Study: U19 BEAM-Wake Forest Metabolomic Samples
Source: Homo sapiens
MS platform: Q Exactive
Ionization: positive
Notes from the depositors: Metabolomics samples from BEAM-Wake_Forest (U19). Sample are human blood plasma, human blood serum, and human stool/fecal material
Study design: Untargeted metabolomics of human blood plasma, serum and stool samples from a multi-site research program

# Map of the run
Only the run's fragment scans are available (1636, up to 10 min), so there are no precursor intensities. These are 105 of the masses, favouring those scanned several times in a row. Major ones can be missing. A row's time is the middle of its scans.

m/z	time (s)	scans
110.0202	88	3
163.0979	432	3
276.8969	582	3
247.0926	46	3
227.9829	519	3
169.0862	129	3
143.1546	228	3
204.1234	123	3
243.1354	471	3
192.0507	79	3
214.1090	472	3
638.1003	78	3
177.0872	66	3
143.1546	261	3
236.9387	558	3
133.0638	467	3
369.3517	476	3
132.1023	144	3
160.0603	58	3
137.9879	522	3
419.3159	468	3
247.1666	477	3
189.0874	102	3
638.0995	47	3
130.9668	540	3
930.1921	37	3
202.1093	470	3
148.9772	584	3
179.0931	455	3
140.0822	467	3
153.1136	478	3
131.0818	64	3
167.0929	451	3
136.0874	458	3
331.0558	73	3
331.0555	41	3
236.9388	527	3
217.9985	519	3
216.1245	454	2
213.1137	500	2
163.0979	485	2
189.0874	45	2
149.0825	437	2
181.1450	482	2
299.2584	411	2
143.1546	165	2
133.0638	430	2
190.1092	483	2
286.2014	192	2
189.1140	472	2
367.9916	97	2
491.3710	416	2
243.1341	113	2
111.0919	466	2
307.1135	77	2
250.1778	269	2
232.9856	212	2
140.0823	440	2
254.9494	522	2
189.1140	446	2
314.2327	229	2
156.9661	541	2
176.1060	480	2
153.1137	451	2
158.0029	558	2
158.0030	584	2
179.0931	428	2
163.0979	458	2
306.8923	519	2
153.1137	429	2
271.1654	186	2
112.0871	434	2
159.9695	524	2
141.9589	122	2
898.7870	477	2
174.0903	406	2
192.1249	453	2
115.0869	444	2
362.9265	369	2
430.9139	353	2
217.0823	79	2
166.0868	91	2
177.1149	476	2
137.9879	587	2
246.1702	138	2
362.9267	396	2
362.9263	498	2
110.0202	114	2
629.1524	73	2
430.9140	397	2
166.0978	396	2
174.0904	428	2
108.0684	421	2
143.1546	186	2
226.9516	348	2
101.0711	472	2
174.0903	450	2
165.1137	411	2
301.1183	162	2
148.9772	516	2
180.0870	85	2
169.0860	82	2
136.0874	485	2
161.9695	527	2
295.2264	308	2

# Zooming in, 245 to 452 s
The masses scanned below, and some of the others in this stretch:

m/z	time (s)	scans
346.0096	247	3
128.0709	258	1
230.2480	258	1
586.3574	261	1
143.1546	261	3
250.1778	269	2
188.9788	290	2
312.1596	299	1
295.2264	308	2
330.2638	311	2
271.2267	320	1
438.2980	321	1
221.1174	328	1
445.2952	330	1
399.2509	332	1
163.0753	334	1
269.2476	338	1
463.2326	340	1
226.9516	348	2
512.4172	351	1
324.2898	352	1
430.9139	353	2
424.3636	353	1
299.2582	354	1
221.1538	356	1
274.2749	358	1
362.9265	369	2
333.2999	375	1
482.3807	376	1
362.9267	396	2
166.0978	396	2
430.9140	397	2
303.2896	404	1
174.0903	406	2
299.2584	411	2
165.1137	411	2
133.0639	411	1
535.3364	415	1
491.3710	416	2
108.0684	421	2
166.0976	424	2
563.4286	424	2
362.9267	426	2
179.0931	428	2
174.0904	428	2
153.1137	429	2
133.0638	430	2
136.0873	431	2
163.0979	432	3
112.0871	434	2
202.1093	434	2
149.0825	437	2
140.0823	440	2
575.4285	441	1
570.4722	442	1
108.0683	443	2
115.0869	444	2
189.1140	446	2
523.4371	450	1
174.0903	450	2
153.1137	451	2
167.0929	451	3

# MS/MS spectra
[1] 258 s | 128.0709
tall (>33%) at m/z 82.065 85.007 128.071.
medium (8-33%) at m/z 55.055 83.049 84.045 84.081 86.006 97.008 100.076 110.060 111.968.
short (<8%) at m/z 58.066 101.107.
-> Tentative composition C6H10NO2+. Estimated probability 0.90.
Fragment ions:
  55.055: C4H7+ (loss of C2H3NO2)
  58.066: C3H8N+ (loss of C3H2O2)
  82.065: C5H8N+ (loss of CH2O2)
  83.049: C5H7O+ (loss of CH3NO)
  84.045: C4H6NO+ (loss of C2H4O)
  84.081: C5H10N+ (loss of CO2)
  100.076: C5H10NO+ (loss of CO)
  110.060: C6H8NO+ (loss of H2O)
  128.071: precursor

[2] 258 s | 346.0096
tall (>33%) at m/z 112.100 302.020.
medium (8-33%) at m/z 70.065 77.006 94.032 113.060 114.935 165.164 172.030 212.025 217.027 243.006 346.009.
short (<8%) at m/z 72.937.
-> Likely iron adduct ion: FeC10H14N2O8+. This scan alone may not settle the call. Estimated probability 0.70.

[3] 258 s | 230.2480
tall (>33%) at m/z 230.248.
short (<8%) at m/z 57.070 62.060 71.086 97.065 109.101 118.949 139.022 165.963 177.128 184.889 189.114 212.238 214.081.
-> Ion C14H32NO+, likely [M+H]+ of C14H31NO; structure open.

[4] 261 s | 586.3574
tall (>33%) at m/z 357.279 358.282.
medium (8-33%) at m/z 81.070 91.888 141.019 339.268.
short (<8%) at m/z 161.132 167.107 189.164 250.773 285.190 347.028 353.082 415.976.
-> Tentatively chenodeoxycholoyl-24-O-(beta-glucuronate), CC(CCC(=O)OC1OC(C(=O)O)C(O)C(O)C1O)C1CCC2C3C(O)CC4CC(O)CCC4(C)C3CCC12C or a related isomer (C30H48O10, [M+NH4]+). Estimated probability 0.51. Likely class: Steroids and steroid derivatives.
Possible structures for C30H48O10 [M+NH4]+ (probability):
  0.23 chenodeoxycholoyl-24-O-(beta-glucuronate), CC(CCC(=O)OC1OC(C(=O)O)C(O)C(O)C1O)C1CCC2C3C(O)CC4CC(O)CCC4(C)C3CCC12C
  0.09 hyodeoxycholate 6-O-(beta-glucuronate), CC(CCC(=O)O)C1CCC2C3CC(OC4OC(C(=O)O)C(O)C(O)C4O)C4CC(O)CCC4(C)C3CCC12C
  0.07 CC(CCC(=O)O)C1CCC2C3C(O)CC4CC(OC5OC(C(=O)O)C(O)C(O)C5O)CCC4(C)C3CCC12C
  0.05 deoxycholic acid 3-glucuronide, CC(CCC(=O)O)C1CCC2C3CCC4CC(OC5OC(C(=O)O)C(O)C(O)C5O)CCC4(C)C3CC(O)C12C
  0.04 deoxycholoyl-24-O-(beta-glucuronate), CC(CCC(=O)OC1OC(C(=O)O)C(O)C(O)C1O)C1CCC2C3CCC4CC(O)CCC4(C)C3CC(O)C12C
  0.52 none of these
Fragment ions:
  81.070: C6H9+
  141.019: C6H5O4+
  161.132: C12H17+
  167.107: C10H15O2+
  189.164: C14H21+
  357.279: C24H37O2+

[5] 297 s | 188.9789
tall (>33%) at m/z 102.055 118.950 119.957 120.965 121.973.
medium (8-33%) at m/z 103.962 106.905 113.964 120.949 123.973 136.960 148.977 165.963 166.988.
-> Reads as inorganic or metal-containing ion. Estimated probability 0.80.

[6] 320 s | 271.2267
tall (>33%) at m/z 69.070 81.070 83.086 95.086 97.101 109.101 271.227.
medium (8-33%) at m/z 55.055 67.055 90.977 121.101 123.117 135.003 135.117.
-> Composition C16H31O3+; not identified further. Estimated probability 1.00. Likely class: Fatty Acyls.
Fragment ions:
  55.055: C4H7+
  67.055: C5H7+
  69.070: C5H9+
  81.070: C6H9+
  83.086: C6H11+
  95.086: C7H11+
  97.101: C7H13+
  109.101: C8H13+
  121.101: C9H13+
  123.117: C9H15+
  135.117: C10H15+
  271.227: precursor

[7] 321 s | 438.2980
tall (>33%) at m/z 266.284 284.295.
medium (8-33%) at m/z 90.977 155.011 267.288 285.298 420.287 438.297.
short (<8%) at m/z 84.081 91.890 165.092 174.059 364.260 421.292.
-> Ion C21H45NO6P+, likely [M+H]+ of C21H44NO6P; structure open. Estimated probability 0.95. Likely class: Glycerophospholipids.
Fragment ions:
  84.081: C5H10N+
  155.011: C3H8O5P+
  165.092: C10H13O2+
  266.284: C18H36N+
  284.295: C18H38NO+
  420.287: C21H43NO5P+ (loss of H2O)
  438.297: precursor

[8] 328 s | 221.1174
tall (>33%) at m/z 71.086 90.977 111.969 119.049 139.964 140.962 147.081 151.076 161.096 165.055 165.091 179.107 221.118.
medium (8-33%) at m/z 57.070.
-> Composition C13H17O3+; not identified further. Estimated probability 0.98.
Fragment ions:
  57.070: C4H9+
  71.086: C5H11+
  119.049: C8H7O+
  147.081: C10H11O+ (loss of C3H6O2)
  151.076: C9H11O2+ (loss of C4H6O)
  161.096: C11H13O+ (loss of C2H4O2)
  165.055: C9H9O3+ (loss of C4H8)
  165.091: C10H13O2+ (loss of C3H4O)
  179.107: C11H15O2+ (loss of C2H2O)
  221.118: precursor

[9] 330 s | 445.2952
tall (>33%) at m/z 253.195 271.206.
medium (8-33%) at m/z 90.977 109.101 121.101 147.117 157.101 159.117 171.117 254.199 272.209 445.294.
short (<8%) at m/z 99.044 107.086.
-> Composition C27H41O5+; not identified further. Estimated probability 1.00. Likely class: Steroids and steroid derivatives.
Fragment ions:
  99.044: C5H7O2+
  107.086: C8H11+
  109.101: C8H13+
  121.101: C9H13+
  147.117: C11H15+
  157.101: C12H13+
  159.117: C12H15+
  171.117: C13H15+
  253.195: C19H25+
  271.206: C19H27O+
  445.294: precursor

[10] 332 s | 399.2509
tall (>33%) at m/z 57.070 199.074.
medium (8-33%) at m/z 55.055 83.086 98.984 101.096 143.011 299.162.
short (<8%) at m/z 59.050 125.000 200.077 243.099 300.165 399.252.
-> C18H39O7P, seen as [M+H]+; assigned to Tri(butoxyethyl)phosphate, CCCCOCCOP(=O)(OCCOCCCC)OCCOCCCC. Estimated probability 0.97. Likely class: Organic phosphoric acids and derivatives.
Possible structures for C18H39O7P [M+H]+ (probability):
  0.97 Tri(butoxyethyl)phosphate, CCCCOCCOP(=O)(OCCOCCCC)OCCOCCCC
  0.03 none of these
Fragment ions:
  55.055: C4H7+
  57.070: C4H9+ from *CCCC
  59.050: C3H7O+
  83.086: C6H11+
  98.984: H4O4P+
  101.096: C6H13O+ from *CCOCCCC
  125.000: C2H6O4P+
  143.011: C2H8O5P+
  199.074: C6H16O5P+
  299.162: C12H28O6P+ from *OP(=O)(OCCOCCCC)OCCOCCCC
  399.252: precursor

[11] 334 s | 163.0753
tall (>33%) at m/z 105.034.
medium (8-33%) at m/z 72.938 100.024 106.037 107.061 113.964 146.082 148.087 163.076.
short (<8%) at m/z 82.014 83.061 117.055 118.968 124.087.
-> Composition C10H11O2+; not identified further. Possibly formed in the source. Estimated probability 0.94.
Fragment ions:
  105.034: C7H5O+ (loss of C3H6O)
  163.076: precursor

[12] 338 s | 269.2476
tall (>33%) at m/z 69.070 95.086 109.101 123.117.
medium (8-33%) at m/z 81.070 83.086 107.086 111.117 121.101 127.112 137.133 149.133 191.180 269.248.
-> Ion C17H33O2+, likely [M+H]+ of C17H32O2; structure open. Estimated probability 0.86.
Possible structures for C17H32O2 [M+H]+ (probability):
  0.16 CC(O)CC1C(C)(O)CCC2C(C)(C)CCCC21C
  0.84 none of these
Fragment ions:
  69.070: C5H9+
  81.070: C6H9+
  83.086: C6H11+
  95.086: C7H11+
  107.086: C8H11+
  109.101: C8H13+
  111.117: C8H15+
  121.101: C9H13+
  123.117: C9H15+
  127.112: C8H15O+
  137.133: C10H17+
  191.180: C14H23+
  269.248: precursor

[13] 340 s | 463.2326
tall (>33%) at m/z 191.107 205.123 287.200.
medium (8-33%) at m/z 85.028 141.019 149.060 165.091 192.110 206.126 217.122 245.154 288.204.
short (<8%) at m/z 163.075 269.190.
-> Composition C25H35O8+; not identified further. Estimated probability 0.98.
Fragment ions:
  85.028: C4H5O2+
  141.019: C6H5O4+
  149.060: C9H9O2+
  163.075: C10H11O2+
  165.091: C10H13O2+
  191.107: C12H15O2+
  205.123: C13H17O2+
  217.122: C14H17O2+
  245.154: C16H21O2+
  269.190: C19H25O+
  287.200: C19H27O2+

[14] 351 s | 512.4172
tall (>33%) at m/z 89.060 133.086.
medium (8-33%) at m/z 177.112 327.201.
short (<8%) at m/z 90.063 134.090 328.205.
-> Ion C26H58NO8+, likely [M+NH4]+ of C26H54O8; structure open. Estimated probability 0.96. Likely class: Organooxygen compounds.
Fragment ions:
  89.060: C4H9O2+
  133.086: C6H13O3+
  177.112: C8H17O4+
  327.201: C14H31O8+

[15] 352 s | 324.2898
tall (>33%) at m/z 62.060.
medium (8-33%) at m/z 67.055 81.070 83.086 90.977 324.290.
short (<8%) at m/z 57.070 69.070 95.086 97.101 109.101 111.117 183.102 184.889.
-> Fragments are those of a N-acylethanolamine. Mass fits NAE 18:2, C20H37NO2, as [M+H]+. Double-bond position and branching are not determined.
Fragment ions:
  57.070: C4H9+
  62.060: C2H8NO+
  67.055: C5H7+
  69.070: C5H9+
  81.070: C6H9+
  83.086: C6H11+
  95.086: C7H11+
  97.101: C7H13+
  109.101: C8H13+
  111.117: C8H15+
  324.290: precursor

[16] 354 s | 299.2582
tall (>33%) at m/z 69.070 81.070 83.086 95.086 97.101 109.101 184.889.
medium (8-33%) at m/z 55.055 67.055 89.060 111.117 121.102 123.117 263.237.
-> Composition C18H35O3+; not identified further. Estimated probability 1.00.
Fragment ions:
  55.055: C4H7+
  67.055: C5H7+
  69.070: C5H9+
  81.070: C6H9+
  83.086: C6H11+
  95.086: C7H11+
  97.101: C7H13+
  109.101: C8H13+
  111.117: C8H15+
  121.102: C9H13+
  123.117: C9H15+
  263.237: C18H31O+ (loss of 2 H2O)

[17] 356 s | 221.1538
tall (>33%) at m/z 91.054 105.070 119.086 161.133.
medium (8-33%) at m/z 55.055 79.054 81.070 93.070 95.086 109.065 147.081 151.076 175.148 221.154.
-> Composition C14H21O2+; not identified further. Estimated probability 0.99.
Fragment ions:
  55.055: C4H7+
  79.054: C6H7+
  81.070: C6H9+
  91.054: C7H7+
  93.070: C7H9+
  95.086: C7H11+
  105.070: C8H9+
  109.065: C7H9O+
  119.086: C9H11+
  147.081: C10H11O+ (loss of C4H10O)
  151.076: C9H11O2+ (loss of C5H10)
  161.133: C12H17+ (loss of C2H4O2)
  175.148: C13H19+ (loss of CH2O2)
  221.154: precursor

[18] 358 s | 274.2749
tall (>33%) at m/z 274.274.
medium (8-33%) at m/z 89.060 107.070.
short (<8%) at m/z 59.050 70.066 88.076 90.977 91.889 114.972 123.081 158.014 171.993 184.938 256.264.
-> Tentative composition C16H36NO2+. This scan alone may not settle the call.

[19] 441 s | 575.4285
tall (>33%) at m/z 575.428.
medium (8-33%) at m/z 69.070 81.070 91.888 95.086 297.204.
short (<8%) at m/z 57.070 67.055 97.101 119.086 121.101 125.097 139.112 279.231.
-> Small ions: 139.112 C9H15O+, 125.097 C8H13O+, 121.101 C9H13+, 119.086 C9H11+, 97.101 C7H13+, 95.086 C7H11+, 81.070 C6H9+, 69.070 C5H9+, 67.055 C5H7+, 57.070 C4H9+. No confident formula. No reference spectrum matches.

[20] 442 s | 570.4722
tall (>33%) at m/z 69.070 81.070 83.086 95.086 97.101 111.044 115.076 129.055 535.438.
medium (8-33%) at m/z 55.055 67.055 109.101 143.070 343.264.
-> Ranked ion formulas (unconfirmed): C33H64NO6+ 0.67. If right, neutral C33H60O6, [M+NH4]+. If C33H64NO6+: peaks explained: 535.438 C33H59O5+, 143.070 C7H11O3+, 129.055 C6H9O3+, 115.076 C6H11O2+, 111.044 C6H7O2+, 109.101 C8H13+, 97.101 C7H13+, 95.086 C7H11+, 83.086 C6H11+, 81.070 C6H9+, 69.070 C5H9+, 67.055 C5H7+, 55.055 C4H7+. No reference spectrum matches.

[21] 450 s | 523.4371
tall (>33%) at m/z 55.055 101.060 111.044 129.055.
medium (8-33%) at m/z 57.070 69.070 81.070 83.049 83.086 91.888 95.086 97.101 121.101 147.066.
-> Ranked ion formulas (unconfirmed): C32H59O5+ 0.60. If C32H59O5+: fragments: 147.066 C6H11O4+, 129.055 C6H9O3+, 121.101 C9H13+, 111.044 C6H7O2+, 101.060 C5H9O2+, 97.101 C7H13+, 95.086 C7H11+, 83.086 C6H11+, 83.049 C5H7O+, 81.070 C6H9+, 69.070 C5H9+, 57.070 C4H9+, 55.055 C4H7+. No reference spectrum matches.

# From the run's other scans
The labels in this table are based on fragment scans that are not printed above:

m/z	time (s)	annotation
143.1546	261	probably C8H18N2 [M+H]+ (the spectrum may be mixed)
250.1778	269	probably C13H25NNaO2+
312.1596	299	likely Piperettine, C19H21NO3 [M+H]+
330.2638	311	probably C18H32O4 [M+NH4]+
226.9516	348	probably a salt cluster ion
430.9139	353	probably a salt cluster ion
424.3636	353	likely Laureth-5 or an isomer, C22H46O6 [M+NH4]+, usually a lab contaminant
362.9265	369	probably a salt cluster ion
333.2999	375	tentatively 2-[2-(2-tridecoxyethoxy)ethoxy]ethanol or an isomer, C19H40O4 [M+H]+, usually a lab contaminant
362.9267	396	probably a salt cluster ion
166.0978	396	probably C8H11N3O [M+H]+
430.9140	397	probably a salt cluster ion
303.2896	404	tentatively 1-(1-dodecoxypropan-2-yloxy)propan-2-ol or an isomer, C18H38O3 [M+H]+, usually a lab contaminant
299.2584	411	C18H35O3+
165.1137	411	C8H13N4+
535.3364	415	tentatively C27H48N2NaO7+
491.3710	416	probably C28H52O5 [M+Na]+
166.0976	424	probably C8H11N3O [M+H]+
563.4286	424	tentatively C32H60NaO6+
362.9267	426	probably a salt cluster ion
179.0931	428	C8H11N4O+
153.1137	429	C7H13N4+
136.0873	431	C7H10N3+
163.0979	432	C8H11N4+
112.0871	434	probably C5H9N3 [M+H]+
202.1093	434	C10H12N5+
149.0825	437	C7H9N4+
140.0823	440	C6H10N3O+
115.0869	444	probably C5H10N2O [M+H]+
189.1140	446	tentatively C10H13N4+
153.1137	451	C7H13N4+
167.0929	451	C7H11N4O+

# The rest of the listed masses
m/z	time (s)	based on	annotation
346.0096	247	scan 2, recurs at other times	probably an iron adduct ion (perhaps background, or a peak's tail)
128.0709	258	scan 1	tentatively C6H10NO2+
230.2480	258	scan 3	probably C14H31NO [M+H]+
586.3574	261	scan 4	tentatively chenodeoxycholoyl-24-O-(beta-glucuronate) or an isomer, C30H48O10 [M+NH4]+
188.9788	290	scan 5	probably an inorganic or metal-containing ion
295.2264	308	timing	probably [M+H-H2O]+ of the molecule that gives 330.2638 (C18H32O4)
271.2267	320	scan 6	C16H31O3+
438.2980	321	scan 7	probably C21H44NO6P [M+H]+
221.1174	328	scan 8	C13H17O3+
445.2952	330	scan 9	C27H41O5+
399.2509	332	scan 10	Tri(butoxyethyl)phosphate, C18H39O7P [M+H]+, usually a lab contaminant
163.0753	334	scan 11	C10H11O2+
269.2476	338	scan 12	probably C17H32O2 [M+H]+
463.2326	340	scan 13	C25H35O8+
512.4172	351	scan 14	probably C26H54O8 [M+NH4]+, in a PEG-type series, so probably a contaminant
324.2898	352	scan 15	NAE 18:2, C20H37NO2 [M+H]+
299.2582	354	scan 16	C18H35O3+
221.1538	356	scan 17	C14H21O2+
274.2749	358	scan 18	tentatively C16H36NO2+
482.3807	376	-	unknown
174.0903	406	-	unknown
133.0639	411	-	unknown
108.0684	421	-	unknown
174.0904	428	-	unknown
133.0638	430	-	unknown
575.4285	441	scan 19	unknown
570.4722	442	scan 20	unknown
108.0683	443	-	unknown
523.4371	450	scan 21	unknown
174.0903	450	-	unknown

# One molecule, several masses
- At 311 s, 2 masses probably come from one molecule, C18H32O4: 330.2638 [M+NH4]+ and 295.2264 [M+H-H2O]+.